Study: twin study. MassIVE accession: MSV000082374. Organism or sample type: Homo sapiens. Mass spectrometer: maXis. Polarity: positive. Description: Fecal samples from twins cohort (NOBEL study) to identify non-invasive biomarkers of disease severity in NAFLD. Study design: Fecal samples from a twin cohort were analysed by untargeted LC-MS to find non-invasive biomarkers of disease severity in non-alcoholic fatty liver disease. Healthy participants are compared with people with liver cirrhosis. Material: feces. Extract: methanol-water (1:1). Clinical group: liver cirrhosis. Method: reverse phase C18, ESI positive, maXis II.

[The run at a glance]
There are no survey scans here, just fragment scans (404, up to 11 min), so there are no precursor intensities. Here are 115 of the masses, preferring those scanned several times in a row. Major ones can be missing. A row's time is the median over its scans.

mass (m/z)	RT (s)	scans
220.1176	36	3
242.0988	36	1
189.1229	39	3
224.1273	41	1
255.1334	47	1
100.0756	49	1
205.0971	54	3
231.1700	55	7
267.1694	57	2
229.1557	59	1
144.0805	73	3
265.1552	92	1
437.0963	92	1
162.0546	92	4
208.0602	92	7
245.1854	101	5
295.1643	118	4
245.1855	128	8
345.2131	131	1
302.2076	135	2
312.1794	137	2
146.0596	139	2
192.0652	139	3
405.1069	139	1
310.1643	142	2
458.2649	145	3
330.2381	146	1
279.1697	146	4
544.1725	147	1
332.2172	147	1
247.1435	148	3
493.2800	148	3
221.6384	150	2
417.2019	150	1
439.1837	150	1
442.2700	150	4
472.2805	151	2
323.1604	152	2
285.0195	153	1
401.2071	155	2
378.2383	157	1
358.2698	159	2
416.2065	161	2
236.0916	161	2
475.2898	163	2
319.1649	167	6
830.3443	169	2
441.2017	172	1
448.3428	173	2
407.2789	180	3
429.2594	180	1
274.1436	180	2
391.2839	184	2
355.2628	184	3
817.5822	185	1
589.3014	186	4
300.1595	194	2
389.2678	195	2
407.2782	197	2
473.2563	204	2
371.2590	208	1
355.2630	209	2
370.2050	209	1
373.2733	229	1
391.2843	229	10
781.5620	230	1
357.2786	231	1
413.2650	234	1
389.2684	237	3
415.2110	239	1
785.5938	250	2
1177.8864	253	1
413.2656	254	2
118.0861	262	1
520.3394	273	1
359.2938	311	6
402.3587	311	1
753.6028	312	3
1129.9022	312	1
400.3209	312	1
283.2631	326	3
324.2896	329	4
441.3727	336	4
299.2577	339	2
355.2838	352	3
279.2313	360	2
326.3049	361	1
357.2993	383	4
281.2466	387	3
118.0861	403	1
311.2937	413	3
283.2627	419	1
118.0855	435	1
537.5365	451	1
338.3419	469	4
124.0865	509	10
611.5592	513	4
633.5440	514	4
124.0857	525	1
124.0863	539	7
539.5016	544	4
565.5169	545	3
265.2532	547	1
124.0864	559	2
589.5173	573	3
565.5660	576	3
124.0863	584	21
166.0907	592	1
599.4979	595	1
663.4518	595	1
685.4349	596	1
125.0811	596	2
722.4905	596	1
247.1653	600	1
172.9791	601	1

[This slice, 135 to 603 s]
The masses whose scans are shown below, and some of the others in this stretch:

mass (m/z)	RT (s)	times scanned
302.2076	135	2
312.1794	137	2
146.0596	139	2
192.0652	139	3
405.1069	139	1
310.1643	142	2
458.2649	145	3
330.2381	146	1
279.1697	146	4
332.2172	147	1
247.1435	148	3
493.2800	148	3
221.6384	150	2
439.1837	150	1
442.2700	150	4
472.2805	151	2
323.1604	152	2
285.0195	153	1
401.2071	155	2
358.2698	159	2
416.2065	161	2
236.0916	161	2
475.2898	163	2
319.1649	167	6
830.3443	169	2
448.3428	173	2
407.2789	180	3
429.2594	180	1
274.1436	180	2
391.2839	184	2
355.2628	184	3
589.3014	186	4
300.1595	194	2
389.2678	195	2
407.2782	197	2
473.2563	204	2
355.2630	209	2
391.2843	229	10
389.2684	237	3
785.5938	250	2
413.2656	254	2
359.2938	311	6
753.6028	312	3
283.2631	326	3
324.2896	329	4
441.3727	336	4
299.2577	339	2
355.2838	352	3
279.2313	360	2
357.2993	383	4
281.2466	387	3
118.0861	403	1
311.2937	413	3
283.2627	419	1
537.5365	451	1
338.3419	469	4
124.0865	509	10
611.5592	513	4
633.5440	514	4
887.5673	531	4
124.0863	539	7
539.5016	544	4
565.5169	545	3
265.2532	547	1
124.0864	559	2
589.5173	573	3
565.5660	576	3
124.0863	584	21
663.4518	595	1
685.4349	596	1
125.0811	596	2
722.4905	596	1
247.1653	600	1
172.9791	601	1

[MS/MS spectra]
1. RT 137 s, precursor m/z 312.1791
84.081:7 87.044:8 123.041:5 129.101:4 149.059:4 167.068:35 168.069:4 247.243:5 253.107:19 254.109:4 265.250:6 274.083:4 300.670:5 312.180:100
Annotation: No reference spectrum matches. Formula: undetermined. By mass alone: 87.044 C4H7O2+, 84.081 C5H10N+.

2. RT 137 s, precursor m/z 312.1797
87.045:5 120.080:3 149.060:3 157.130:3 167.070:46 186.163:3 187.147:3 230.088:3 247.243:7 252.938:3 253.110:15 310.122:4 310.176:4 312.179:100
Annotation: Assigned product ions: 167.070 C9H11O3+, 149.060 C9H9O2+, 120.080 C8H10N+. Ion formula probably C16H26NO5+.

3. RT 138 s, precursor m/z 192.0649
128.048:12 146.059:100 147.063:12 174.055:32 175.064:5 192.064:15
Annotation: Assigned ions: 174.055 C10H8NO2+, 146.059 C9H8NO+. Likely (2-oxo-2,3-dihydro-1H-indol-3-yl)acetic acid, O=C(O)CC1C(O)=Nc2ccccc21 (C10H9NO3, [M+H]+).
Candidates for C10H9NO3 [M+H]+, with the chance of each:
  (2-oxo-2,3-dihydro-1H-indol-3-yl)acetic acid, O=C(O)CC1C(O)=Nc2ccccc21: 0.78
  4-hydroxy-1,2-dihydroquinoline-2-carboxylic acid, O=C(O)C1C=C(O)c2ccccc2N1: 0.03
  none of these: 0.19

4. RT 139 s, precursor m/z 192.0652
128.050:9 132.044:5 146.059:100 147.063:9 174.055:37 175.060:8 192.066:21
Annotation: Fragment formulas: 174.055 C10H8NO2+, 146.059 C9H8NO+, 132.044 C8H6NO+. Likely (2-oxo-2,3-dihydro-1H-indol-3-yl)acetic acid, O=C(O)CC1C(O)=Nc2ccccc21 (C10H9NO3, [M+H]+).
Candidates for C10H9NO3 [M+H]+, with the chance of each:
  (2-oxo-2,3-dihydro-1H-indol-3-yl)acetic acid, O=C(O)CC1C(O)=Nc2ccccc21: 0.78
  4-hydroxy-1,2-dihydroquinoline-2-carboxylic acid, O=C(O)C1C=C(O)c2ccccc2N1: 0.03
  none of these: 0.19

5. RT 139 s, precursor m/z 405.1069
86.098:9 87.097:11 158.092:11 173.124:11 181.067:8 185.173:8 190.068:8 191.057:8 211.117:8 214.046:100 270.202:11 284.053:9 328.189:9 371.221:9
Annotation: Elutes with scan 3, and the two masses fit one molecule, C10H9NO3, as [M+H]+ there and [2M+Na]+ here. Tentatively (2-oxo-2,3-dihydro-1H-indol-3-yl)acetic acid, O=C(O)CC1C(O)=Nc2ccccc21 (C10H9NO3, [2M+Na]+). Another ion of the same compound would help confirm this.

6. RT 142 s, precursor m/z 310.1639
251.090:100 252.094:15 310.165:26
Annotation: Ion formula probably C16H24NO5+. A better scan would help confirm this.

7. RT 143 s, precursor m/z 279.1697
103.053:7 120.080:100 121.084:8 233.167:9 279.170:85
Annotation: Likely formula C15H22N2O3 ([M+H]+, ion C15H23N2O3+). A better scan would help confirm this.
Candidates for C15H22N2O3 [M+H]+, with the chance of each:
  H-Phe-Leu-OH, CC(C)CC(NC(=O)C(N)Cc1ccccc1)C(=O)O: 0.16
  Phenylalanylisoleucine, CCC(C)C(NC(=O)C(N)Cc1ccccc1)C(=O)O: 0.05
  none of these: 0.79

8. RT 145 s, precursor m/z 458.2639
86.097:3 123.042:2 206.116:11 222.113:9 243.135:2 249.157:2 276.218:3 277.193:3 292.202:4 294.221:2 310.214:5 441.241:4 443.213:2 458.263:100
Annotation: Assigned ions: 310.214 C21H28NO+, 276.218 C14H30NO4+, 222.113 C12H16NO3+, 206.116 C12H16NO2+. Ion formula probably C25H36N3O5+.

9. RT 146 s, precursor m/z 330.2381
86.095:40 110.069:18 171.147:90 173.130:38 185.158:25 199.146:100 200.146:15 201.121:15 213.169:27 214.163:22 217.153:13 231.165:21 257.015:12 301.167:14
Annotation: Ion formula probably C16H32N3O4+. A better scan would help confirm this. Some main peaks are unassigned, so the spectrum may be mixed.

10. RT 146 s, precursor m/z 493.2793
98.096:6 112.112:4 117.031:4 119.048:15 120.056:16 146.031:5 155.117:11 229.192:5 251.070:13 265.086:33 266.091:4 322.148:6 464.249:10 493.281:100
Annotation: [M+H]+ of C28H36N4O4; a weak lead is O=C1C2c3cc(ccc3OC2c2ccc(O)cc2)C2CC(O)=NCCCN1CCCCNCCCN2 or something close to it. A better scan would help confirm this.
Candidates for C28H36N4O4 [M+H]+, with the chance of each:
  O=C1C2c3cc(ccc3OC2c2ccc(O)cc2)C2CC(O)=NCCCN1CCCCNCCCN2: 0.30
  O=C1CC2NCCCCNCCCN(CCCN1)C(=O)C1c3cc2ccc3OC1c1ccc(O)cc1: 0.07
  O=C1CC2NCCCNCCCCN(CCCN1)C(=O)C=Cc1ccc(O)c(c1)Oc1ccc2cc1: 0.06
  O=C1CC2NCCCNCCCCN(CCCN1)C(=O)C1c3c(cccc32)OC1c1ccc(O)cc1: 0.05
  none of these: 0.52

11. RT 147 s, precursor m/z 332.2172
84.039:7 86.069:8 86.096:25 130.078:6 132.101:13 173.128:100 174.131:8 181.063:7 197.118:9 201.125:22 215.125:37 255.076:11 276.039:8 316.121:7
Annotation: Ion formula probably C15H30N3O5+. A better scan would help confirm this.
Candidates for C15H29N3O5 [M+H]+, with the chance of each:
  Ser-Leu-Leu, CC(C)CC(NC(=O)C(CC(C)C)NC(=O)C(N)CO)C(=O)O: 0.14
  Ser-Ile-Ile, CCC(C)C(NC(=O)C(NC(=O)C(N)CO)C(C)CC)C(=O)O: 0.08
  Ser-Ile-Leu, CCC(C)C(NC(=O)C(N)CO)C(=O)NC(CC(C)C)C(=O)O: 0.06
  Thr-Val-Ile, CCC(C)C(NC(=O)C(NC(=O)C(N)C(C)O)C(C)C)C(=O)O: 0.05
  Thr-Val-Leu, CC(C)CC(NC(=O)C(NC(=O)C(N)C(C)O)C(C)C)C(=O)O: 0.04
  none of these: 0.63

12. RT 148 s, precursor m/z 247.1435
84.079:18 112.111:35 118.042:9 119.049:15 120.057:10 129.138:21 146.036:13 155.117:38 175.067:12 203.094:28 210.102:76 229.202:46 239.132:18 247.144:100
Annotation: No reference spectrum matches. Formula: undetermined. By mass alone: 112.111 C7H14N+.

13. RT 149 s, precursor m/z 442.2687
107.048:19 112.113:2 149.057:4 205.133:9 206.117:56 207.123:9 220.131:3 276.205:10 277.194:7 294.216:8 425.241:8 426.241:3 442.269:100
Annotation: Peaks explained: 276.205 C16H26N3O+, 206.117 C12H16NO2+, 107.048 C7H7O+. Likely formula C25H35N3O4 ([M+H]+, ion C25H36N3O4+).
Candidates for C25H35N3O4 [M+H]+, with the chance of each:
  NCCCCN(CCCNC(=O)CCc1ccc(O)cc1)C(=O)CCc1ccc(O)cc1 (in silico): 0.11
  O=C(CCc1ccc(O)cc1)NCCCCNCCCNC(=O)CCc1ccc(O)cc1 (in silico): 0.05
  none of these: 0.84

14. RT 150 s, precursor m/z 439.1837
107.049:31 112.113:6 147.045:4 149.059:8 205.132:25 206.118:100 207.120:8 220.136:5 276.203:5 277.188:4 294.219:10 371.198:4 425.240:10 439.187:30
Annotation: Likely formula C22H28N2O6 ([M+Na]+, ion C22H28N2NaO6+). Another ion of the same compound would help confirm this.

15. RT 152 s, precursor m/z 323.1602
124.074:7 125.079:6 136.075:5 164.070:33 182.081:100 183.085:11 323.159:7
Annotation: Assigned product ions: 182.081 C9H12NO3+, 164.070 C9H10NO2+, 136.075 C8H10NO+. Ion formula probably C16H23N2O5+.

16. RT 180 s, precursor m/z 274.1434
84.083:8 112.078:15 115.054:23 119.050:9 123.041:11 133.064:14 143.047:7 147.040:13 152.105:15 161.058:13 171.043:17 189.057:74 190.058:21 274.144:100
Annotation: Ion formula C16H20NO3+; adduct and structure open. A better scan would help confirm this.

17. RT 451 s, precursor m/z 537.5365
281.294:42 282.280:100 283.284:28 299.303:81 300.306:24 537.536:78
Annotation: Fragment formulas: 299.303 C18H39N2O+, 282.280 C18H36NO+, 281.294 C18H37N2+. [M+H]+ of C34H68N2O2; a weak lead is N-[2-(hexadecanoylamino)ethyl]hexadecanamide, CCCCCCCCCCCCCCCC(=O)NCCNC(=O)CCCCCCCCCCCCCCC or something close to it.

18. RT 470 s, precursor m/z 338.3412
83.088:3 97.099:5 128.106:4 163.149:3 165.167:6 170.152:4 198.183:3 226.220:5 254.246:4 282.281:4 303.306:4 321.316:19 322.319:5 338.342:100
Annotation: Ion formula probably C22H44NO+. A better scan would help confirm this.

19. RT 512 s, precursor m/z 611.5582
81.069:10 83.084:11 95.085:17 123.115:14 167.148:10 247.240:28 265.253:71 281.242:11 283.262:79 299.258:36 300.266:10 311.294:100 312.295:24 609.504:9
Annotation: Peaks explained: 311.294 C20H39O2+, 283.262 C18H35O2+, 265.253 C18H33O+. Ion formula probably C38H75O5+.
Candidates for C38H74O5 [M+H]+, with the chance of each:
  (18-ethoxy-18-oxooctadecan-7-yl) 12-hydroxyoctadecanoate, CCCCCCC(O)CCCCCCCCCCC(=O)OC(CCCCCC)CCCCCCCCCCC(=O)OCC: 0.15
  2-(2-hexadecanoyloxyethoxy)ethyl octadecanoate, CCCCCCCCCCCCCCCCCC(=O)OCCOCCOC(=O)CCCCCCCCCCCCCCC: 0.08
  none of these: 0.77

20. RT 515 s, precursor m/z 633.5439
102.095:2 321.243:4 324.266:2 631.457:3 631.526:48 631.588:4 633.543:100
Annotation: Ion formula probably C38H74NaO5+. A better scan would help confirm this.

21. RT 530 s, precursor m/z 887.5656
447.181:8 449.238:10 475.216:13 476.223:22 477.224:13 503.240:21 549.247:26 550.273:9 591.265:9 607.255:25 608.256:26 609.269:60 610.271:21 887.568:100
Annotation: Peaks explained: 609.269 C35H37N4O6+, 549.247 C33H33N4O4+. Ion formula probably C55H75N4O6+. Likely class: Tetrapyrroles and derivatives.
Candidates for C55H74N4O6 [M+H]+, with the chance of each:
  Bacteriochlorophyll B, CC=C1c2cc3[nH]c4c(c3C)C(=O)C(C(=O)OC)c4c3nc(cc4[nH]c(cc(n2)C1C)c(C(C)=O)c4C)C(C)C3CCC(=O)OCC=C(C)CCCC(C)CCCC(C)CCCC(C)C: 0.22
  C=Cc1c2[nH]c(c1C)C=C1NC(=C3c4[nH]c(c(C)c4C(=O)C3C(=O)OC)C=c3[nH]c(c(C=O)c3CC)=C2)C(CCC(=O)OCC=C(C)CCCC(C)CCCC(C)CCCC(C)C)C1C: 0.07
  CCC1=C(C)c2cc3[nH]c(cc4nc(c5c6[nH]c(cc1n2)c(C)c6C(=O)C5C(=O)OC)C(CCC(=O)OCC=C(C)CCCC(C)CCCC(C)CCCC(C)C)C4C)c(C)c3C(C)=O: 0.03
  none of these: 0.68

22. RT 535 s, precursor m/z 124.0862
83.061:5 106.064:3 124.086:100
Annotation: Ion formula C6H10N3+; adduct and structure open. A better scan would help confirm this.

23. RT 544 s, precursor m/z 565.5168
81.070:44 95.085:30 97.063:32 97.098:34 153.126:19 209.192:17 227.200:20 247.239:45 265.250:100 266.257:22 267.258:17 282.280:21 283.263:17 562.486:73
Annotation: Peaks explained: 95.085 C7H11+, 81.070 C6H9+. Ion formula C36H69O4+; adduct and structure open. Some main peaks are unassigned, so the spectrum may be mixed.

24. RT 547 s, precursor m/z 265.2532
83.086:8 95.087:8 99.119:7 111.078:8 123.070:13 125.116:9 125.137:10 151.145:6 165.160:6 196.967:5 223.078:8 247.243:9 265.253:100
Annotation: Ion formula C18H33O+; adduct and structure open. May be an in-source fragment.

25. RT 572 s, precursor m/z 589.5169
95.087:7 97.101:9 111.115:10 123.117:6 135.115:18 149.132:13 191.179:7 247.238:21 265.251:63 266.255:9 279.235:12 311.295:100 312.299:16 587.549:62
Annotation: Ion formula probably C36H70NaO4+. A better scan would help confirm this.

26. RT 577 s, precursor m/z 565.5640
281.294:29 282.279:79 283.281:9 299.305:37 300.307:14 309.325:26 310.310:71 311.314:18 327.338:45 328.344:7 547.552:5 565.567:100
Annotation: Peaks explained: 327.338 C20H43N2O+, 310.310 C20H40NO+, 299.305 C18H39N2O+, 282.279 C18H36NO+. Likely N-[2-(hexadecanoylamino)ethyl]octadecanamide, CCCCCCCCCCCCCCCCCC(=O)NCCNC(=O)CCCCCCCCCCCCCCC or a close isomer (C36H72N2O2, [M+H]+).

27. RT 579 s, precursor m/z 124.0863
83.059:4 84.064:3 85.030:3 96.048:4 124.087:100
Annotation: Ion formula C6H10N3+; adduct and structure open. A better scan would help confirm this.

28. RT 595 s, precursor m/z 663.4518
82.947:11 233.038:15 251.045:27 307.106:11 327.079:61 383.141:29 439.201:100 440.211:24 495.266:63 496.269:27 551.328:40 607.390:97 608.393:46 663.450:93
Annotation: Neutral losses: C4H8 (butene) to 607.390. C42H63O4P, [M+H]+: Tris(2,4-di-tert-butylphenyl)phosphate or an isomer (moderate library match). CC(C)(C)c1ccc(OP(=O)(Oc2ccc(C(C)(C)C)cc2C(C)(C)C)Oc2ccc(C(C)(C)C)cc2C(C)(C)C)c(C(C)(C)C)c1

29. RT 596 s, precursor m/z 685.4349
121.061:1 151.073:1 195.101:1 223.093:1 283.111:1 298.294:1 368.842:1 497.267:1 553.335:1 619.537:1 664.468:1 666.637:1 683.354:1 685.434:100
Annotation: Appears at about the same time as scan 28, and together they fit one molecule, C42H63O4P, as [M+H]+ there and [M+Na]+ here. That would make the ion C42H63NaO4P+.

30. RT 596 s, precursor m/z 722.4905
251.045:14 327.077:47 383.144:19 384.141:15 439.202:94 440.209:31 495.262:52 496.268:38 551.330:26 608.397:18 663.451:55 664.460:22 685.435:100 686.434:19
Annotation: Assigned product ions: 663.451 C42H64O4P+, 439.202 C26H32O4P+. Ion formula probably C44H69NO5P+.

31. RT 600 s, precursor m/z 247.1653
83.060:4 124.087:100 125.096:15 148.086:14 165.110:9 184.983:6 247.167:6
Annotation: Assigned ions: 148.086 C8H10N3+, 124.087 C6H10N3+, 83.060 C4H7N2+. Ion formula probably C12H19N6+.

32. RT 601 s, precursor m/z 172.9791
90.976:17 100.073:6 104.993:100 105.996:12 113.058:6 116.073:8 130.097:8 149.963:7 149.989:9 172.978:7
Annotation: Probably not a sample metabolite as such: salt cluster ion, C3H4O4Na3+.

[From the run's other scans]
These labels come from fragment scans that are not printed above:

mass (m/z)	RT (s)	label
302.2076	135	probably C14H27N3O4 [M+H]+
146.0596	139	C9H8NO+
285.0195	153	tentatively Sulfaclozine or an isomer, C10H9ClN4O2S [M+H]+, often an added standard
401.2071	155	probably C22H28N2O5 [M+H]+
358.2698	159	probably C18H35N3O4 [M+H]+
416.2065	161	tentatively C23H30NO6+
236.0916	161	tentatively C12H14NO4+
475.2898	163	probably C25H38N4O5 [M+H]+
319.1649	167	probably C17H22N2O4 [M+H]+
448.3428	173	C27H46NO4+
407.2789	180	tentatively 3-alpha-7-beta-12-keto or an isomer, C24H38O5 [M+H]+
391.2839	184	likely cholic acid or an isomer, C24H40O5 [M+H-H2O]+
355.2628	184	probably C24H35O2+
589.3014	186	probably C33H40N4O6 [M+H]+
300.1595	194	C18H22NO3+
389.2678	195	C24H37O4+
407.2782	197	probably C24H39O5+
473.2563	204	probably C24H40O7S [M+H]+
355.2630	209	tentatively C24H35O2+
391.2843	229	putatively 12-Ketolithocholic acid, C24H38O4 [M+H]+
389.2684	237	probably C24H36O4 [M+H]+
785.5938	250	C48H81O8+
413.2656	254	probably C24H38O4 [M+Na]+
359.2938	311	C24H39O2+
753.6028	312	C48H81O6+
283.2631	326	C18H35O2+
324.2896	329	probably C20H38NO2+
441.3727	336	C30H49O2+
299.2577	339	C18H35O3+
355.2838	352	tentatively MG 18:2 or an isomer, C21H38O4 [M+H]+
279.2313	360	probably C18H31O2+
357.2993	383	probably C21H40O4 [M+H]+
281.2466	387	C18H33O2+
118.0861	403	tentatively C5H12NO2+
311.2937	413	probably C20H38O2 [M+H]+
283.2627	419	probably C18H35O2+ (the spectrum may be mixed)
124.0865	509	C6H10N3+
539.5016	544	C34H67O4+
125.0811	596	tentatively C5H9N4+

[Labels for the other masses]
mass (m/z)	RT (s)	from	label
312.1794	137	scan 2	tentatively C16H26NO5+
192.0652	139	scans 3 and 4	likely (2-oxo-2,3-dihydro-1H-indol-3-yl)acetic acid, C10H9NO3 [M+H]+
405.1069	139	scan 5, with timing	probably [2M+Na]+ of the molecule that gives 192.0652 (likely (2-oxo-2,3-dihydro-1H-indol-3-yl)acetic acid)
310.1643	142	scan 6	tentatively C16H24NO5+
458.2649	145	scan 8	tentatively C25H36N3O5+
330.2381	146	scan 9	tentatively C16H32N3O4+ (the spectrum may be mixed)
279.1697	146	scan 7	probably C15H22N2O3 [M+H]+
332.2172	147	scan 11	tentatively C15H30N3O5+
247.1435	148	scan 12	unassigned
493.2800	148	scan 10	tentatively O=C1C2c3cc(ccc3OC2c2ccc(O)cc2)C2CC(O)=NCCCN1CCCCNCCCN2 or an isomer, C28H36N4O4 [M+H]+
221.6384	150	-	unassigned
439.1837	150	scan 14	probably C22H28N2O6 [M+Na]+
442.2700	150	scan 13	probably C25H35N3O4 [M+H]+
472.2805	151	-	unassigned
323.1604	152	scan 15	tentatively C16H23N2O5+
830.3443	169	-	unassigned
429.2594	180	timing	probably [M+Na]+ of the molecule that gives 407.2789 (tentatively 3-alpha-7-beta-12-keto or an isomer)
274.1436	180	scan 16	probably C16H20NO3+
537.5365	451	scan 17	tentatively N-[2-(hexadecanoylamino)ethyl]hexadecanamide or an isomer, C34H68N2O2 [M+H]+, usually a lab contaminant
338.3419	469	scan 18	tentatively C22H44NO+
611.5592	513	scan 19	tentatively C38H75O5+
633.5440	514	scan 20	tentatively C38H74NaO5+
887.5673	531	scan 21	tentatively C55H75N4O6+
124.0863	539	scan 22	probably C6H10N3+
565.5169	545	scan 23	probably C36H69O4+ (the spectrum may be mixed)
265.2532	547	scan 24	probably C18H33O+
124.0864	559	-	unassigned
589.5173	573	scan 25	tentatively C36H70NaO4+
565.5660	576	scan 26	likely N-[2-(hexadecanoylamino)ethyl]octadecanamide or an isomer, C36H72N2O2 [M+H]+, usually a lab contaminant
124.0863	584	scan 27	probably C6H10N3+
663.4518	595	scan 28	tentatively Tris(2,4-di-tert-butylphenyl)phosphate or an isomer, C42H63O4P [M+H]+, usually a lab contaminant
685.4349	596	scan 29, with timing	probably [M+Na]+ of the molecule that gives 663.4518 (tentatively Tris(2,4-di-tert-butylphenyl)phosphate or an isomer), usually a lab contaminant
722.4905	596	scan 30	tentatively C44H69NO5P+
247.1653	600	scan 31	tentatively C12H19N6+
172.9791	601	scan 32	probably a salt cluster ion

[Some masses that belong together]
- At 139 s, 2 masses probably come from one molecule, likely (2-oxo-2,3-dihydro-1H-indol-3-yl)acetic acid (C10H9NO3): 192.0652 [M+H]+ and 405.1069 [2M+Na]+.
- At 180 s, 2 masses probably come from one molecule, tentatively 3-alpha-7-beta-12-keto or an isomer (C24H38O5): 407.2789 [M+H]+ and 429.2594 [M+Na]+.
- At 595 s, 2 masses probably come from one molecule, tentatively Tris(2,4-di-tert-butylphenyl)phosphate or an isomer (C42H63O4P), usually a lab contaminant: 663.4518 [M+H]+ and 685.4349 [M+Na]+.